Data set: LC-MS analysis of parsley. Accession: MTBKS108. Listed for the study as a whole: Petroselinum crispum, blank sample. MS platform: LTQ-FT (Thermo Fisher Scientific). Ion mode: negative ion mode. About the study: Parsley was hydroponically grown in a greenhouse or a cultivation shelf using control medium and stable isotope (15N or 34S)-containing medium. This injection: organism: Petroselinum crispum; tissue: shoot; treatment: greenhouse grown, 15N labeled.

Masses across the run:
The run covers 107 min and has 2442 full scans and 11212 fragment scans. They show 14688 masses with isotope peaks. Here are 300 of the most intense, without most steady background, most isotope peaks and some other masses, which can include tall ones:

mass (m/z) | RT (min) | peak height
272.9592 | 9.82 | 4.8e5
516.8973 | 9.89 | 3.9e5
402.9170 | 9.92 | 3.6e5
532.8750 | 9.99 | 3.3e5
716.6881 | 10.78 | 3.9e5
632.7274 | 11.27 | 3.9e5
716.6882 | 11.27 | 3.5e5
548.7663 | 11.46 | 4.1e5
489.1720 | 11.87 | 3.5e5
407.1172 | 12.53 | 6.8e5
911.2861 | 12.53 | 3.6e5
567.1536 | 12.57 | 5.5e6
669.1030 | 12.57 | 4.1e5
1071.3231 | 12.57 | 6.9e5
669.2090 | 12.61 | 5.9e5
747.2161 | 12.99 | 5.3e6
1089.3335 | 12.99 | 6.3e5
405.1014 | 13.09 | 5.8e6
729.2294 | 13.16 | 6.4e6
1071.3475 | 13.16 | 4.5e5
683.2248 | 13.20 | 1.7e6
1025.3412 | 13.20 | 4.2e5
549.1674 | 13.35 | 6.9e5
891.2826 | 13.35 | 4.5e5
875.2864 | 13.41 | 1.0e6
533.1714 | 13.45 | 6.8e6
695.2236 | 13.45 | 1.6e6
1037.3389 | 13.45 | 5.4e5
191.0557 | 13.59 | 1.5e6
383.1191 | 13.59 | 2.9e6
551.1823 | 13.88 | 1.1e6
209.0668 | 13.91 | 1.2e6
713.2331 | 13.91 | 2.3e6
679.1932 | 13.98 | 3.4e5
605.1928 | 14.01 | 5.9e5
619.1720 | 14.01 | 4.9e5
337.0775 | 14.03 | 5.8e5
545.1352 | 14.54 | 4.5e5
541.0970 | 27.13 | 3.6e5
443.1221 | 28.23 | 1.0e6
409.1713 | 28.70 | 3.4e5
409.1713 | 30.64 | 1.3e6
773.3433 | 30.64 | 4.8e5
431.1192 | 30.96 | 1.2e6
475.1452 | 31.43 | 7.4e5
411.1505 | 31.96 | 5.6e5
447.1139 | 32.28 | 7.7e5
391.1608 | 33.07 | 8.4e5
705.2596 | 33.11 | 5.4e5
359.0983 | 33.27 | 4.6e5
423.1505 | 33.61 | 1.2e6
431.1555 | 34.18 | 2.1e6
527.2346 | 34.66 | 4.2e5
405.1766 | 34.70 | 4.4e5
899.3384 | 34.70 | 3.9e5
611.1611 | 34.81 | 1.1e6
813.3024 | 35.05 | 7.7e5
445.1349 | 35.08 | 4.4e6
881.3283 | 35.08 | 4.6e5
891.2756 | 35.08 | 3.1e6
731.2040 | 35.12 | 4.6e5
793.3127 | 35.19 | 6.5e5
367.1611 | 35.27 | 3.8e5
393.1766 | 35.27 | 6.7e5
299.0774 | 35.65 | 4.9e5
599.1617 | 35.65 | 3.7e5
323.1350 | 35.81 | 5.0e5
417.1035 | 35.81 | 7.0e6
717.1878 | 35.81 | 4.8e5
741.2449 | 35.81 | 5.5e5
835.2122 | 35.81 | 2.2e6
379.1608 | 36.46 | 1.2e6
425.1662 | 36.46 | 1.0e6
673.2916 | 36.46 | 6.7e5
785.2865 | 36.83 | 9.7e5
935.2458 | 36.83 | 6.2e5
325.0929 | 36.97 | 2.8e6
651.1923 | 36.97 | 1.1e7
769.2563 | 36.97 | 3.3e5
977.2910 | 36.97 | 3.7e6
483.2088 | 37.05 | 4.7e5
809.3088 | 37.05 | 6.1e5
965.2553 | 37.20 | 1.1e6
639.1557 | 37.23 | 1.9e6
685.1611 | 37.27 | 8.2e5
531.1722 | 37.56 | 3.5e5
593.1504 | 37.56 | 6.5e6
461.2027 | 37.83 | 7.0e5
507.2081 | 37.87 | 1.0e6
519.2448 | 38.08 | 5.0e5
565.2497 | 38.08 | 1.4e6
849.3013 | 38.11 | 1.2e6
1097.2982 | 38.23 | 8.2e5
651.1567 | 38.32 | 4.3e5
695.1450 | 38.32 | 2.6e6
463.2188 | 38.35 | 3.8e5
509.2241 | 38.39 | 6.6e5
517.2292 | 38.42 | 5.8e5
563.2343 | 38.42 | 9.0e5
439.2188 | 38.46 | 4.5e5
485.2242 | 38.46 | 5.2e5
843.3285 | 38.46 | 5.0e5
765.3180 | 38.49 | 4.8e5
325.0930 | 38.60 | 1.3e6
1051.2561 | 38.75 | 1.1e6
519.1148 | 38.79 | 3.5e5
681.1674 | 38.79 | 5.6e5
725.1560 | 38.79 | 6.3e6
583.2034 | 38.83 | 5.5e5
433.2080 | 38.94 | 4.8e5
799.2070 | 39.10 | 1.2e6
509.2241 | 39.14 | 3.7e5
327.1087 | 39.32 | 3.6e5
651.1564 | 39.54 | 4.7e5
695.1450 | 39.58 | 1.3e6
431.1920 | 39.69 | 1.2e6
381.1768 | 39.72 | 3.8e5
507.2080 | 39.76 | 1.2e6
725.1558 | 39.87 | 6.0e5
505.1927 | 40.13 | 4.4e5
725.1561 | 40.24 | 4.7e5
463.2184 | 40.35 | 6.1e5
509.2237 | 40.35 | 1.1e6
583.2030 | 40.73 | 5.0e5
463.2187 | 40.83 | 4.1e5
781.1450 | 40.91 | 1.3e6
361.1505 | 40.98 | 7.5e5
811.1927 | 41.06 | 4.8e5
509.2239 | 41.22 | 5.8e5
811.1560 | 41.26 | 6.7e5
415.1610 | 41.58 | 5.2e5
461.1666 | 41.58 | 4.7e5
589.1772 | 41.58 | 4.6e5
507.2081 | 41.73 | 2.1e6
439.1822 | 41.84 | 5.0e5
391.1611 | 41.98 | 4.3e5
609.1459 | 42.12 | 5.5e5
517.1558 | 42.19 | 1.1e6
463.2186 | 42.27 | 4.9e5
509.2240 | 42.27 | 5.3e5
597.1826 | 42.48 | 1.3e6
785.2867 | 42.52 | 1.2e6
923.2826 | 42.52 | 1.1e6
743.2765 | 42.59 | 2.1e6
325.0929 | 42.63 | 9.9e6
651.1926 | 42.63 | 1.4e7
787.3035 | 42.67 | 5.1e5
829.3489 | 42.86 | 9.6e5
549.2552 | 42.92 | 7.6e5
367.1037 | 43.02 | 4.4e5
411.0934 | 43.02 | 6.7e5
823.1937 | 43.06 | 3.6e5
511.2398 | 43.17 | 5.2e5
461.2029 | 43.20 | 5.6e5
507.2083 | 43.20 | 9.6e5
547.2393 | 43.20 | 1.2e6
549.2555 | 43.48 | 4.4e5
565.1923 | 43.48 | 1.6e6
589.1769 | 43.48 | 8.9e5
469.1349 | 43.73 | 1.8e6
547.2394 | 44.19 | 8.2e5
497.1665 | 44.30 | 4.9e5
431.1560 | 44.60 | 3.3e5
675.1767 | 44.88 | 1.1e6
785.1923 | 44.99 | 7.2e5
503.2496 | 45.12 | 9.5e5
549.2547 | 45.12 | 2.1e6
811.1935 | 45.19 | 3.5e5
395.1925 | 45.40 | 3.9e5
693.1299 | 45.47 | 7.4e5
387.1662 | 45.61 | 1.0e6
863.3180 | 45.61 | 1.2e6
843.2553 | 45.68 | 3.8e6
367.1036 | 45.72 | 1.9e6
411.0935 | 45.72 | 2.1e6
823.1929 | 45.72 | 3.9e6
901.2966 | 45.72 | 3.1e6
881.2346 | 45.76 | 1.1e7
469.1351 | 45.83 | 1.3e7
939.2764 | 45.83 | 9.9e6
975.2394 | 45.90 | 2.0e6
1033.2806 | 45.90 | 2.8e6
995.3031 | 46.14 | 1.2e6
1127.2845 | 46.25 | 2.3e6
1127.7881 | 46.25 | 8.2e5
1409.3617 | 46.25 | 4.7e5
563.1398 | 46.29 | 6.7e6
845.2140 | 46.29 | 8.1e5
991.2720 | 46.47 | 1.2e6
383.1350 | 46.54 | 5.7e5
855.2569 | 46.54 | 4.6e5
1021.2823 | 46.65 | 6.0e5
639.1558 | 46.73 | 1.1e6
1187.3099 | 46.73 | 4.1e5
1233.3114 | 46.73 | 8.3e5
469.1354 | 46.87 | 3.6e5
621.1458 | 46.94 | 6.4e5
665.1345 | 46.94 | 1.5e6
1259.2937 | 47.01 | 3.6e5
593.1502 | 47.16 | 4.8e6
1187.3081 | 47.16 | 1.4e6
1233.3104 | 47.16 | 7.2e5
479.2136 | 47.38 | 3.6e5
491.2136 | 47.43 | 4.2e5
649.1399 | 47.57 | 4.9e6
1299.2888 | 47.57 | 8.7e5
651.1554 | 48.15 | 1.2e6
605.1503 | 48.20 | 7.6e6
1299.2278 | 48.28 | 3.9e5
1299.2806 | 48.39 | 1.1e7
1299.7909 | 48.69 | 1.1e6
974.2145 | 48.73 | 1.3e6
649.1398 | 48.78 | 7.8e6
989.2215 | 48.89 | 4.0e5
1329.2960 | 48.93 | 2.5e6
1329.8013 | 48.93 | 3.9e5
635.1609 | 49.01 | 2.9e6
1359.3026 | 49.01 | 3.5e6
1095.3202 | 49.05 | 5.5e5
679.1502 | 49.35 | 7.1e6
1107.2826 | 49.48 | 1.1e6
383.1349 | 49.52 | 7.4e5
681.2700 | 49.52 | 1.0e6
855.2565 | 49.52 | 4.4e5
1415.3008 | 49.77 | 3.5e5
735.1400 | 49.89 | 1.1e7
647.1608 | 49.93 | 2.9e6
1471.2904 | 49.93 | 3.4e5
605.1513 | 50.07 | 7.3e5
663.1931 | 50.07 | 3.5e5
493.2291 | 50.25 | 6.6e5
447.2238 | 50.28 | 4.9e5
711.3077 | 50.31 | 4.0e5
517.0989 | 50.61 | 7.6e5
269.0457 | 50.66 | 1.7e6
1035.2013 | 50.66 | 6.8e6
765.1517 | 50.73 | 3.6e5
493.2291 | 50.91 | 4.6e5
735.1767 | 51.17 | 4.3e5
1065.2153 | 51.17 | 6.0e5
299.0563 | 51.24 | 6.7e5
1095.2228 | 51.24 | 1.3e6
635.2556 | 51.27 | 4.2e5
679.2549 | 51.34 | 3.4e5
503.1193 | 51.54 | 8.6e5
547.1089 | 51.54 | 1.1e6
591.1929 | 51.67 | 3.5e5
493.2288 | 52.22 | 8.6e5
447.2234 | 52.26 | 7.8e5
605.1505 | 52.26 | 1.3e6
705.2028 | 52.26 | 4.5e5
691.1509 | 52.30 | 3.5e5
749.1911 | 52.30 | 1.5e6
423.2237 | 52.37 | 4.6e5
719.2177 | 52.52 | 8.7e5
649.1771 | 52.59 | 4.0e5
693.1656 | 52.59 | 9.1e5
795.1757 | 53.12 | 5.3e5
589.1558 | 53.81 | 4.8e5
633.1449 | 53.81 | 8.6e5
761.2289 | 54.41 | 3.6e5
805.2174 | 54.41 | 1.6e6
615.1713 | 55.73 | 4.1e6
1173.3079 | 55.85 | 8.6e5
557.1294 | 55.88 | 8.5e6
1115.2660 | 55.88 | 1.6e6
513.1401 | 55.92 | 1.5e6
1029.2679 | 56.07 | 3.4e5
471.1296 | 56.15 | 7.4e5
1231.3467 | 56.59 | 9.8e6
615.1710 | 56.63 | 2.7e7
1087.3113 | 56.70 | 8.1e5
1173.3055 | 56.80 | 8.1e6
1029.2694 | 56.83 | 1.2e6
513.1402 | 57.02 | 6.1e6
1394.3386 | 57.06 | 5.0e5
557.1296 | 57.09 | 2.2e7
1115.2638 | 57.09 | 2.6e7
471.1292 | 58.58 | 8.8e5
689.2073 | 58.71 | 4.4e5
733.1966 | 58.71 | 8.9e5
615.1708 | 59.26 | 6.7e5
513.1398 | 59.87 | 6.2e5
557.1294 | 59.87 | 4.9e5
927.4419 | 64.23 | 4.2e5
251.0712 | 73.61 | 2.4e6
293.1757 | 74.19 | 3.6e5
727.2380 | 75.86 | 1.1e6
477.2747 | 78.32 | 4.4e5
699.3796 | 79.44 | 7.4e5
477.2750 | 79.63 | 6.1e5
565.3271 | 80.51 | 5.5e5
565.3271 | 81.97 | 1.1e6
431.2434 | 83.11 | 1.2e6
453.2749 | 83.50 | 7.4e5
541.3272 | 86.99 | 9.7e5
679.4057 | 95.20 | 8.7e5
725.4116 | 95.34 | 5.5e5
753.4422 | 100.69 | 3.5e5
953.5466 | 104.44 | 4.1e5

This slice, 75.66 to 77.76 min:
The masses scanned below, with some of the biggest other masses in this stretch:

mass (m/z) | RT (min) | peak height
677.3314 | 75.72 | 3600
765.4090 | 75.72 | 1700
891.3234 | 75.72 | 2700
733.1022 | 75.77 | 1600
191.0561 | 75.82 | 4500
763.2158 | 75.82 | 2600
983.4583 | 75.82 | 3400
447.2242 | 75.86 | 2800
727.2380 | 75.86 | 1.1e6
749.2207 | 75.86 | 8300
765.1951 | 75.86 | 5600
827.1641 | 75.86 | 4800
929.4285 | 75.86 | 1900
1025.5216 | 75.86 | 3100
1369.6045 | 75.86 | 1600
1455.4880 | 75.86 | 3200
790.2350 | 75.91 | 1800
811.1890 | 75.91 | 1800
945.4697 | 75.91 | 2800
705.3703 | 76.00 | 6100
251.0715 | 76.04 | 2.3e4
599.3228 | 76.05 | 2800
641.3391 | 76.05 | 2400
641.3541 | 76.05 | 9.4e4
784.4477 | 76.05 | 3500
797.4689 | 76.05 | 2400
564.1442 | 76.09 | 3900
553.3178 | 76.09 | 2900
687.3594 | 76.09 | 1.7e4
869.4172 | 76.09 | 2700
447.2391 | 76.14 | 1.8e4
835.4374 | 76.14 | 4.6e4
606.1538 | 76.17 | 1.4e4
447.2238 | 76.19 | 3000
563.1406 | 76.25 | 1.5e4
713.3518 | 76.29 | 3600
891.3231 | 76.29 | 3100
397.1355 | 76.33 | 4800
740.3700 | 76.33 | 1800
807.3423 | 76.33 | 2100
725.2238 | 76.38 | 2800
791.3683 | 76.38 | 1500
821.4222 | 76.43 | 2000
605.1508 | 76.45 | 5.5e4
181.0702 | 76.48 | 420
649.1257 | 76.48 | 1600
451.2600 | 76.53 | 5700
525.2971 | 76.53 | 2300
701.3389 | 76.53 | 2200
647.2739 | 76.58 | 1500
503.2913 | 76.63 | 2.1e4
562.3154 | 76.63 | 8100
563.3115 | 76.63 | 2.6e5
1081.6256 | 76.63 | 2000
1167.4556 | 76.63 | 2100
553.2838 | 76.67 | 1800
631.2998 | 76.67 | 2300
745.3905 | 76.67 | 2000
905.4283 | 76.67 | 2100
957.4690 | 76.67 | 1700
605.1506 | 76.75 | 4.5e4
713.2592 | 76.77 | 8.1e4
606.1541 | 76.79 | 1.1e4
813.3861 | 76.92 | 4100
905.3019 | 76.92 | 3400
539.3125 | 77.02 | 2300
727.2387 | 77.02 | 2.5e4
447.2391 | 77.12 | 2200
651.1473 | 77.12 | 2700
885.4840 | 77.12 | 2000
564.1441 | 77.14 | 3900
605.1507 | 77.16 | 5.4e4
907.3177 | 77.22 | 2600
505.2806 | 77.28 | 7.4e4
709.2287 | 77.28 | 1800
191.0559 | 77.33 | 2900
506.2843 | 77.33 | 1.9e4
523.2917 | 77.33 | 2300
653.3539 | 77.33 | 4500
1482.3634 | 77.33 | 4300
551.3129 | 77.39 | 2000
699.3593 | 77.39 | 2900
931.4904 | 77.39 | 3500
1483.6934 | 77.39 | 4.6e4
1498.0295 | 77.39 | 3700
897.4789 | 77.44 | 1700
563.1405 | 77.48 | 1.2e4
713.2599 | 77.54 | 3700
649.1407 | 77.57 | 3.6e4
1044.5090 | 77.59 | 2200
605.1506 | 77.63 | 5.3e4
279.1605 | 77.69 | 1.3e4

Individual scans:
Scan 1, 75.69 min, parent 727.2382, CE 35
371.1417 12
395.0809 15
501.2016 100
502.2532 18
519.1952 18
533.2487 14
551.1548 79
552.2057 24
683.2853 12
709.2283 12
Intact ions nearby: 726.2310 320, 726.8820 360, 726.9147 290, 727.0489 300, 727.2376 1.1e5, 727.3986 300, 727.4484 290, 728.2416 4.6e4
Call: Mass differences fit H2O to 709.2283. Formula candidates: C35H40ClN4O11-, score 0.11.

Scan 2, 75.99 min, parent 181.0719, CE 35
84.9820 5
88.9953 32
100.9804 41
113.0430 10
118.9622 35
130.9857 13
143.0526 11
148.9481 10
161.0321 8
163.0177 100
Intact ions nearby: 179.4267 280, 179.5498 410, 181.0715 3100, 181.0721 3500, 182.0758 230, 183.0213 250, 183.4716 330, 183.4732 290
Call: Tentative composition C6H13O6-. Some main peaks are unassigned, so the spectrum may be mixed.

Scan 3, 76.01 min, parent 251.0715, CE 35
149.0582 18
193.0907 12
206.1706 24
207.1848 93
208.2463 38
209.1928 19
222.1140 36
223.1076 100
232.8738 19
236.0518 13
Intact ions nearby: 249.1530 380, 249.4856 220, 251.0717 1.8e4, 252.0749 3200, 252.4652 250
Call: Ion formula C16H11O3-; adduct and structure open. A better scan would help confirm this.

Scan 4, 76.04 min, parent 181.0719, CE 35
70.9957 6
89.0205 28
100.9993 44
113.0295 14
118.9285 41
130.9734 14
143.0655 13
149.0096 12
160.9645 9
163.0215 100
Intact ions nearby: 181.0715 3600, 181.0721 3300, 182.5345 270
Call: Tentative composition C6H13O6-. A better scan would help confirm this. Some main peaks are unassigned, so the spectrum may be mixed. The spectrum may be mixed.

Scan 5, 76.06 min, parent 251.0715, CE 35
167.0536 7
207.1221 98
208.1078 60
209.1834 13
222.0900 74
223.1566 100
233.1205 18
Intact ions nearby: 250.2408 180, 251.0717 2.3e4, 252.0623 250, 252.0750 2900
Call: Ion formula C16H11O3-; adduct and structure open. A better scan would help confirm this.

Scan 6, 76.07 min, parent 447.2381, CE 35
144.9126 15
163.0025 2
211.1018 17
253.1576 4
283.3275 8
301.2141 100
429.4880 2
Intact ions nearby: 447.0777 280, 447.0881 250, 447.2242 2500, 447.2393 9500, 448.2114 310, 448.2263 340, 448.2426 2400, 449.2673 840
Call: Tentative composition C25H35O7-. A better scan would help confirm this. Some main peaks are unassigned, so the spectrum may be mixed.

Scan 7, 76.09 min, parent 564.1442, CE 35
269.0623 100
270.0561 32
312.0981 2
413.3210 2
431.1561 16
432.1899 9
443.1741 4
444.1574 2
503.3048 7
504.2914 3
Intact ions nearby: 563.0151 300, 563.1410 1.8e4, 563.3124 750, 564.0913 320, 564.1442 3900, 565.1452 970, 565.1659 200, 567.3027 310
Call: Tentative composition C26H27O14-. What was isolated is the M+1 isotope of that ion.

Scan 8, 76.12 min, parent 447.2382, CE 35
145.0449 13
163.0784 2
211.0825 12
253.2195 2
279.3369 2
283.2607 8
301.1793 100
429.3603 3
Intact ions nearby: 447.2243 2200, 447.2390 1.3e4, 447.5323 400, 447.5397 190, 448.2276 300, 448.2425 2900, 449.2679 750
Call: Tentative composition C25H35O7-.

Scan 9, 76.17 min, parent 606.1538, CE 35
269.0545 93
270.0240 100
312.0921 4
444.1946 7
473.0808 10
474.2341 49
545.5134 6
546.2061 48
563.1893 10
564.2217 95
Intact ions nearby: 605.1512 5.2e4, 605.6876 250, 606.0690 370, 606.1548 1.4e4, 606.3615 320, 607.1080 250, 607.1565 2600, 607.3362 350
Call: Tentative composition C28H29O15-. What was isolated is the M+1 isotope of that ion.

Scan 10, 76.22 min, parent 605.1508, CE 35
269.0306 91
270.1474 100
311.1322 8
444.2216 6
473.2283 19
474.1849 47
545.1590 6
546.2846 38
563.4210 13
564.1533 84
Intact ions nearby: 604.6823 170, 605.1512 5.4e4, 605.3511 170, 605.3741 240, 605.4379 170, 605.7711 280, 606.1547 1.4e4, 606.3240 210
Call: Ion formula C28H29O15-; adduct and structure open. A better scan would help confirm this.

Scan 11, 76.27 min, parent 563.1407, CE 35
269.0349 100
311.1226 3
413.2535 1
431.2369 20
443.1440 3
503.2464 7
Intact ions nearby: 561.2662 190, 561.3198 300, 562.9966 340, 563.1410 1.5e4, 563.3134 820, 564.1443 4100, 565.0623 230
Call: Ion formula C26H27O14-; adduct and structure open. A better scan would help confirm this. Some main peaks are unassigned, so the spectrum may be mixed.

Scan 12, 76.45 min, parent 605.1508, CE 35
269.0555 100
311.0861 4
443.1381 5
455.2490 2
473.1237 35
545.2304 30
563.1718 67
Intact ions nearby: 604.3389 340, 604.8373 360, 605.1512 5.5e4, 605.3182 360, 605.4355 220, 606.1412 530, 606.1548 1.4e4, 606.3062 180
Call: Ion formula C28H29O15-; adduct and structure open. A better scan would help confirm this. Some main peaks are unassigned, so the spectrum may be mixed.

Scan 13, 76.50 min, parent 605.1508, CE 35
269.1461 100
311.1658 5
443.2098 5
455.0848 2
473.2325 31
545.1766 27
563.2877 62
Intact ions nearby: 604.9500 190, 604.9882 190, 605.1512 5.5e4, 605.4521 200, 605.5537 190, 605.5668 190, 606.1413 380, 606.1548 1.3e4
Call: Tentative composition C28H29O15-. A better scan would help confirm this. Some main peaks are unassigned, so the spectrum may be mixed.

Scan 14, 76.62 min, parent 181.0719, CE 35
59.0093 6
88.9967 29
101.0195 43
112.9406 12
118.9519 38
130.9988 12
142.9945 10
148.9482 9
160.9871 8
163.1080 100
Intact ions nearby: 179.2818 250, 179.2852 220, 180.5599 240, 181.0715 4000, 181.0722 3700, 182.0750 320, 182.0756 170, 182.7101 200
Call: Tentative composition C6H13O6-. Some main peaks are unassigned, so the spectrum may be mixed. The spectrum may be mixed.

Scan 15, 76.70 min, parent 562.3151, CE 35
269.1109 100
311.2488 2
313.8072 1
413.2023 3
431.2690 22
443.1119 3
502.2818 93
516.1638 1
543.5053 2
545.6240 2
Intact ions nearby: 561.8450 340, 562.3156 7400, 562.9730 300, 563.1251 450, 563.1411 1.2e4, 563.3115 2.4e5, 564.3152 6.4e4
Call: Tentative composition C27H49NO9P-. A better scan would help confirm this.
Fragment ions: m/z 431.2690 C25H37NO5-•

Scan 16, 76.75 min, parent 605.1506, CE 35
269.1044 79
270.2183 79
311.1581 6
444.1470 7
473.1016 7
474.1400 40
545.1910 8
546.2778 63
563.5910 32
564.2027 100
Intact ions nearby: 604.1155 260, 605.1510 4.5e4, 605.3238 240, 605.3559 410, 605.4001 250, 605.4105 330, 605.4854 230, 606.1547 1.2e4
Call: Tentative composition C28H29O15-. A better scan would help confirm this. Some main peaks are unassigned, so the spectrum may be mixed.

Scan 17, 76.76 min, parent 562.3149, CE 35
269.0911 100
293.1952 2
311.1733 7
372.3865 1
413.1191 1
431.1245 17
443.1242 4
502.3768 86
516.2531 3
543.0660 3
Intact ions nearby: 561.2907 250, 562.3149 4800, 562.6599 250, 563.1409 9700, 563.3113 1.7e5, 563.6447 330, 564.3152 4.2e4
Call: Tentative composition C27H49NO9P-. Some main peaks are unassigned, so the spectrum may be mixed.

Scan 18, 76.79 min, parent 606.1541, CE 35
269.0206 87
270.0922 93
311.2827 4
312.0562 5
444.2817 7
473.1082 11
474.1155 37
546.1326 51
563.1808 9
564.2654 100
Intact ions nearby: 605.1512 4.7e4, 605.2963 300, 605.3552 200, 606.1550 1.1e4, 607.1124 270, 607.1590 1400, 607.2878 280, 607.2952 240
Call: Tentative composition C28H29O15-. What was isolated is the M+1 isotope of that ion.

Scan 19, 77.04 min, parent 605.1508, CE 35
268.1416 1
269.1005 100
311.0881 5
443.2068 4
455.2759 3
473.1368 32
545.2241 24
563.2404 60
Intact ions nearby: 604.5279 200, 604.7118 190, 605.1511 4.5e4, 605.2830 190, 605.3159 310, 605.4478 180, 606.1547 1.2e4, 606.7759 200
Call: Tentative composition C28H29O15-. A better scan would help confirm this. Some main peaks are unassigned, so the spectrum may be mixed.

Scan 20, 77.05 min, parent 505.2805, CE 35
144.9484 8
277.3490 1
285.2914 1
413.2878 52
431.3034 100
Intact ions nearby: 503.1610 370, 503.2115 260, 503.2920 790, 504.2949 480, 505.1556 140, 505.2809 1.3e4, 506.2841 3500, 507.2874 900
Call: Tentative composition C28H41O8-. A better scan would help confirm this. Some main peaks are unassigned, so the spectrum may be mixed.

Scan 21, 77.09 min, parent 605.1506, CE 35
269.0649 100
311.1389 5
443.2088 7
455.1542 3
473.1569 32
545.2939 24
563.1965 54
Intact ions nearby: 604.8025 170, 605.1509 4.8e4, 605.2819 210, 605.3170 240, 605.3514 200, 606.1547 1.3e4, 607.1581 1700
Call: Tentative composition C28H29O15-. A better scan would help confirm this. Some main peaks are unassigned, so the spectrum may be mixed.

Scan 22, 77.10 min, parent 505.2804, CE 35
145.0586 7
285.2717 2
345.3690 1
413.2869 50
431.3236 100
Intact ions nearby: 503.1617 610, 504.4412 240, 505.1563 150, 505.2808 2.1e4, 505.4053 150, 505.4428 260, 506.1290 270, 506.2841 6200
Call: Tentative composition C28H41O8-. A better scan would help confirm this. Some main peaks are unassigned, so the spectrum may be mixed.

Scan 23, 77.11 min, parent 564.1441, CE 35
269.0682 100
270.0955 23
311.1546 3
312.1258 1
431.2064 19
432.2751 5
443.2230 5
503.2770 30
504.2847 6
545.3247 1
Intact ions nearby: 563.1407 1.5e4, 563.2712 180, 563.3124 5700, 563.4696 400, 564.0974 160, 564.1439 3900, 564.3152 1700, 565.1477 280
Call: Formula candidates: C18H35N3O11PS2-, score 0.19.

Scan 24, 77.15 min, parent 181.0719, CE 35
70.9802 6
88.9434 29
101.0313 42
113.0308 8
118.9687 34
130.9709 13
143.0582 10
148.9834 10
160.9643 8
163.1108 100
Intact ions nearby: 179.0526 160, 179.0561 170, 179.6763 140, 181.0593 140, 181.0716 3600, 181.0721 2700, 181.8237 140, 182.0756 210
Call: Tentative composition C6H13O6-. Some main peaks are unassigned, so the spectrum may be mixed.

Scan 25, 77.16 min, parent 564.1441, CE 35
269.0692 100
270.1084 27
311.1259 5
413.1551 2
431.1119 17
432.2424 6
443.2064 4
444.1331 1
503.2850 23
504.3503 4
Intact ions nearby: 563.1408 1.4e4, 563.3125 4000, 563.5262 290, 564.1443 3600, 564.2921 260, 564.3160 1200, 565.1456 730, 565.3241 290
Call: Ion formula C26H27O14-; adduct and structure open. What was isolated is the M+1 isotope of that ion.

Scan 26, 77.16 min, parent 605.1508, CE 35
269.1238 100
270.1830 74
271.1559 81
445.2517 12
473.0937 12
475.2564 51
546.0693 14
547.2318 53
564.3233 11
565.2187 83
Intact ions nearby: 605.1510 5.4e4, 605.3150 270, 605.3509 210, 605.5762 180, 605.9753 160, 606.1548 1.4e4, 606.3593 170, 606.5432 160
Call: Tentative composition C28H29O15-.

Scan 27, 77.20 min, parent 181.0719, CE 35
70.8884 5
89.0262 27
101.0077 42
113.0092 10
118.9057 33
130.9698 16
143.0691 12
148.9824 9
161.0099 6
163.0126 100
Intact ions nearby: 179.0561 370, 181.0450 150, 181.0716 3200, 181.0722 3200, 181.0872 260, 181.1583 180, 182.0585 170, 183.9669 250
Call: Tentative composition C6H13O6-. A better scan would help confirm this. Some main peaks are unassigned, so the spectrum may be mixed. The spectrum may be mixed.

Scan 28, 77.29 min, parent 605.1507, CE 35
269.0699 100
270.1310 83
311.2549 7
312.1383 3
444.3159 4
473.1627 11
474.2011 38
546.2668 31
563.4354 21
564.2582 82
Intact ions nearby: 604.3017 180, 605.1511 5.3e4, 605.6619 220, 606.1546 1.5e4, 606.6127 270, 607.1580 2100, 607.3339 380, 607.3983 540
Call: Tentative composition C28H29O15-. Some main peaks are unassigned, so the spectrum may be mixed.

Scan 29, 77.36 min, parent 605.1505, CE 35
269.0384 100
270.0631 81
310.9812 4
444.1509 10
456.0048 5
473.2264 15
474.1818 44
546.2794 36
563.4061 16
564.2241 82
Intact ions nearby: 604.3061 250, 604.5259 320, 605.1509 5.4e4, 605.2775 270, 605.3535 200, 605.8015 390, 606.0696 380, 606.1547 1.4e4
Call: Tentative composition C28H29O15-. A better scan would help confirm this. Some main peaks are unassigned, so the spectrum may be mixed.

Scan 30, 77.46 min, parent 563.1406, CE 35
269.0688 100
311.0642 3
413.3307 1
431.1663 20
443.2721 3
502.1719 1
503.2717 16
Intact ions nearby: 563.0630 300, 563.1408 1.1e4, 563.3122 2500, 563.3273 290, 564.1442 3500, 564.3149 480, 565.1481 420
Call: Ion formula C26H27O14-; adduct and structure open. A better scan would help confirm this.

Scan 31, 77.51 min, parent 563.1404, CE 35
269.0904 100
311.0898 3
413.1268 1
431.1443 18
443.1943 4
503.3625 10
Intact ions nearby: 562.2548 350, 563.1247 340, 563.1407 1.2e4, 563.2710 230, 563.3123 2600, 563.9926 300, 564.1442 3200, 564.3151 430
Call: Ion formula C26H27O14-; adduct and structure open. A better scan would help confirm this.

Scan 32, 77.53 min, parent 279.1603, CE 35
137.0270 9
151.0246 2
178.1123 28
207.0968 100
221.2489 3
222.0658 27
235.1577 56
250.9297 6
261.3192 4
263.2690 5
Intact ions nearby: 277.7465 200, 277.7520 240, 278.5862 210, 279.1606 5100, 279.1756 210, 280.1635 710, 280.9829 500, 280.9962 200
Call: Tentative composition C16H23O4-. A better scan would help confirm this. Some main peaks are unassigned, so the spectrum may be mixed.

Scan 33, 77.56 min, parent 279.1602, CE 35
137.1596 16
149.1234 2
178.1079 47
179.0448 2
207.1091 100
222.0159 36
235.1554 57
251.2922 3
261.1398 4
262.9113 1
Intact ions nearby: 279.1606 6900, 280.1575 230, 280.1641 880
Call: Tentative composition C16H23O4-. A better scan would help confirm this. Some main peaks are unassigned, so the spectrum may be mixed.

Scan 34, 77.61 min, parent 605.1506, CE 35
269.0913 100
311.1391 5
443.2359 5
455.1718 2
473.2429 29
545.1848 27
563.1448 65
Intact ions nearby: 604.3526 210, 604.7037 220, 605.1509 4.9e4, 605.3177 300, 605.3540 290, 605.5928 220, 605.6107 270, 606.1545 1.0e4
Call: Ion formula C28H29O15-; adduct and structure open. A better scan would help confirm this. Some main peaks are unassigned, so the spectrum may be mixed.

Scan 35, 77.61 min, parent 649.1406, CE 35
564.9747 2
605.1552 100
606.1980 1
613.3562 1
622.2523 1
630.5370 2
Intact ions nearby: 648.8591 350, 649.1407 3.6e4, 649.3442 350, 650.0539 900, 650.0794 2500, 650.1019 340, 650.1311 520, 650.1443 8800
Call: Formula candidates: C22H34O20P-, score 0.15.

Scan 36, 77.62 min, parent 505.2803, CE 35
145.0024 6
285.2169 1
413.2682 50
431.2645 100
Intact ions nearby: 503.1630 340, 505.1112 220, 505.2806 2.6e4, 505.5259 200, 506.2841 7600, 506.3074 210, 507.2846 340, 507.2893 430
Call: Tentative composition C28H41O8-. A better scan would help confirm this.

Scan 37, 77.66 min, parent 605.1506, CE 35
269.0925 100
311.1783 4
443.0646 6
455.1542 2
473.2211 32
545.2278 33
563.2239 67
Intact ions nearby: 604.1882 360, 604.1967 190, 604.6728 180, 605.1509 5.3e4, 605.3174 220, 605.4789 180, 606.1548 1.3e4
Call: Tentative composition C28H29O15-. A better scan would help confirm this. Some main peaks are unassigned, so the spectrum may be mixed.

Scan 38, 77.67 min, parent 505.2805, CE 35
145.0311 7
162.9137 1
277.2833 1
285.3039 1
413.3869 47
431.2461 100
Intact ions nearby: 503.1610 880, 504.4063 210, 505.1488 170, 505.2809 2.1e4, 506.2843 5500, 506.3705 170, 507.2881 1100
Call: Tentative composition C28H41O8-.

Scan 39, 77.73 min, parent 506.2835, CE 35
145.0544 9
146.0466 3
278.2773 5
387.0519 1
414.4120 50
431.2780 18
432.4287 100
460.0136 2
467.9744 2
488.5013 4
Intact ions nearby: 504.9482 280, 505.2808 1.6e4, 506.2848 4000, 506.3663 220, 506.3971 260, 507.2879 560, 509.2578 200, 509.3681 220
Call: Tentative composition C28H41O8-. What was isolated is the M+1 isotope of that ion.

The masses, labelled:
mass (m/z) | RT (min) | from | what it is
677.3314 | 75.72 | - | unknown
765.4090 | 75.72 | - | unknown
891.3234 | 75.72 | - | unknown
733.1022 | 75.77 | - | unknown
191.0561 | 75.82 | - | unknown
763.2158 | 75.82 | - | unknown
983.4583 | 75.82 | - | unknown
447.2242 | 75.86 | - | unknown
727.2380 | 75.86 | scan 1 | unknown
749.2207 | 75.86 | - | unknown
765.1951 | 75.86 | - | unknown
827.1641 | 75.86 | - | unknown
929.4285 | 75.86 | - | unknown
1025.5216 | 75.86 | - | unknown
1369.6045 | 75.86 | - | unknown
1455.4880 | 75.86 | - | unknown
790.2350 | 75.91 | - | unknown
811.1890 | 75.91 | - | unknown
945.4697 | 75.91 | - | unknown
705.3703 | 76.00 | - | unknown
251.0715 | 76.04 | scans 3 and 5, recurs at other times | probably C16H11O3- (perhaps background, or a peak's tail)
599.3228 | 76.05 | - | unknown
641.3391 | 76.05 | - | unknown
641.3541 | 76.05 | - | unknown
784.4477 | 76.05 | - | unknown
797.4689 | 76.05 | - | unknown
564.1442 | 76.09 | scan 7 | perhaps an isotope peak of C26H27O14-
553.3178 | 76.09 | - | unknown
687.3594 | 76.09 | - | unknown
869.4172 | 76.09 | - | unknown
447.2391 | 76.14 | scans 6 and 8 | tentatively C25H35O7- (the spectrum may be mixed)
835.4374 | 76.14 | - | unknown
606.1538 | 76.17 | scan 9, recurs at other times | perhaps an isotope peak of C28H29O15- (perhaps background, or a peak's tail)
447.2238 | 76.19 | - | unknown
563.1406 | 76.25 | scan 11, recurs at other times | probably C26H27O14- (the spectrum may be mixed) (perhaps background, or a peak's tail)
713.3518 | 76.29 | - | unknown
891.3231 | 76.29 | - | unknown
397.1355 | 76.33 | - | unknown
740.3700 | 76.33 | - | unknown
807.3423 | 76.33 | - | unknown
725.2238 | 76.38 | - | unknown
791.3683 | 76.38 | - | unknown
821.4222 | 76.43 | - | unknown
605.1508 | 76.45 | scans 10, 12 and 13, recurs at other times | probably C28H29O15- (perhaps background, or a peak's tail)
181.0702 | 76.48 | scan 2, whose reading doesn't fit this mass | unknown
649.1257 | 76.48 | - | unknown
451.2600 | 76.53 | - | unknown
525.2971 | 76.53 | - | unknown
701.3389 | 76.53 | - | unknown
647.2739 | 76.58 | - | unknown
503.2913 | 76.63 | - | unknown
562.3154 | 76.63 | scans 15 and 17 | tentatively C27H49NO9P-
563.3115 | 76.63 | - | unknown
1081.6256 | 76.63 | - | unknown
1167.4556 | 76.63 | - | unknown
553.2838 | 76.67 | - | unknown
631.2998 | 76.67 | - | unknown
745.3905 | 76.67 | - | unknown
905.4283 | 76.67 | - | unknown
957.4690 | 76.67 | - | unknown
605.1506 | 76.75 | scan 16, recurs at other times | tentatively C28H29O15- (the spectrum may be mixed) (perhaps background, or a peak's tail)
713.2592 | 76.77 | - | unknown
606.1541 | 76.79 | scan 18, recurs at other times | perhaps an isotope peak of C28H29O15- (perhaps background, or a peak's tail)
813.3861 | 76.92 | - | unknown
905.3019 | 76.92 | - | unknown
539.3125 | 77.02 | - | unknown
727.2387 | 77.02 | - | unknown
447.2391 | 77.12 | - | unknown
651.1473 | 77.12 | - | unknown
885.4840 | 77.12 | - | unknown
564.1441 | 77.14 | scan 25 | perhaps an isotope peak of C26H27O14-
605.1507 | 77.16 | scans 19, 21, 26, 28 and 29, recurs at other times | tentatively C28H29O15- (the spectrum may be mixed) (perhaps background, or a peak's tail)
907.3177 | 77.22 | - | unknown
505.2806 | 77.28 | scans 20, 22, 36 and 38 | tentatively C28H41O8- (the spectrum may be mixed)
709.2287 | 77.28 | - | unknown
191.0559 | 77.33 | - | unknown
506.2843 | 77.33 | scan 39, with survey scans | probably an isotope peak of 505.2806
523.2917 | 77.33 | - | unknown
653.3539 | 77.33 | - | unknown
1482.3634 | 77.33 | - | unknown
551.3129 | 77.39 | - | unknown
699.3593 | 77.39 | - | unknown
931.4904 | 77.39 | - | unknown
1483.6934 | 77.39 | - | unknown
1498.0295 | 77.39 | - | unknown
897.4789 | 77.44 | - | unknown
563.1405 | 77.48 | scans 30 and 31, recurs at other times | probably C26H27O14- (perhaps background, or a peak's tail)
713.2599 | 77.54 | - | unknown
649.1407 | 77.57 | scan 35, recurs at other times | unknown (perhaps background, or a peak's tail)
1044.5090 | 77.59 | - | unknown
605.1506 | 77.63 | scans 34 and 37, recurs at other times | probably C28H29O15- (the spectrum may be mixed) (perhaps background, or a peak's tail)
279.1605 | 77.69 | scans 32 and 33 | tentatively C16H23O4- (the spectrum may be mixed)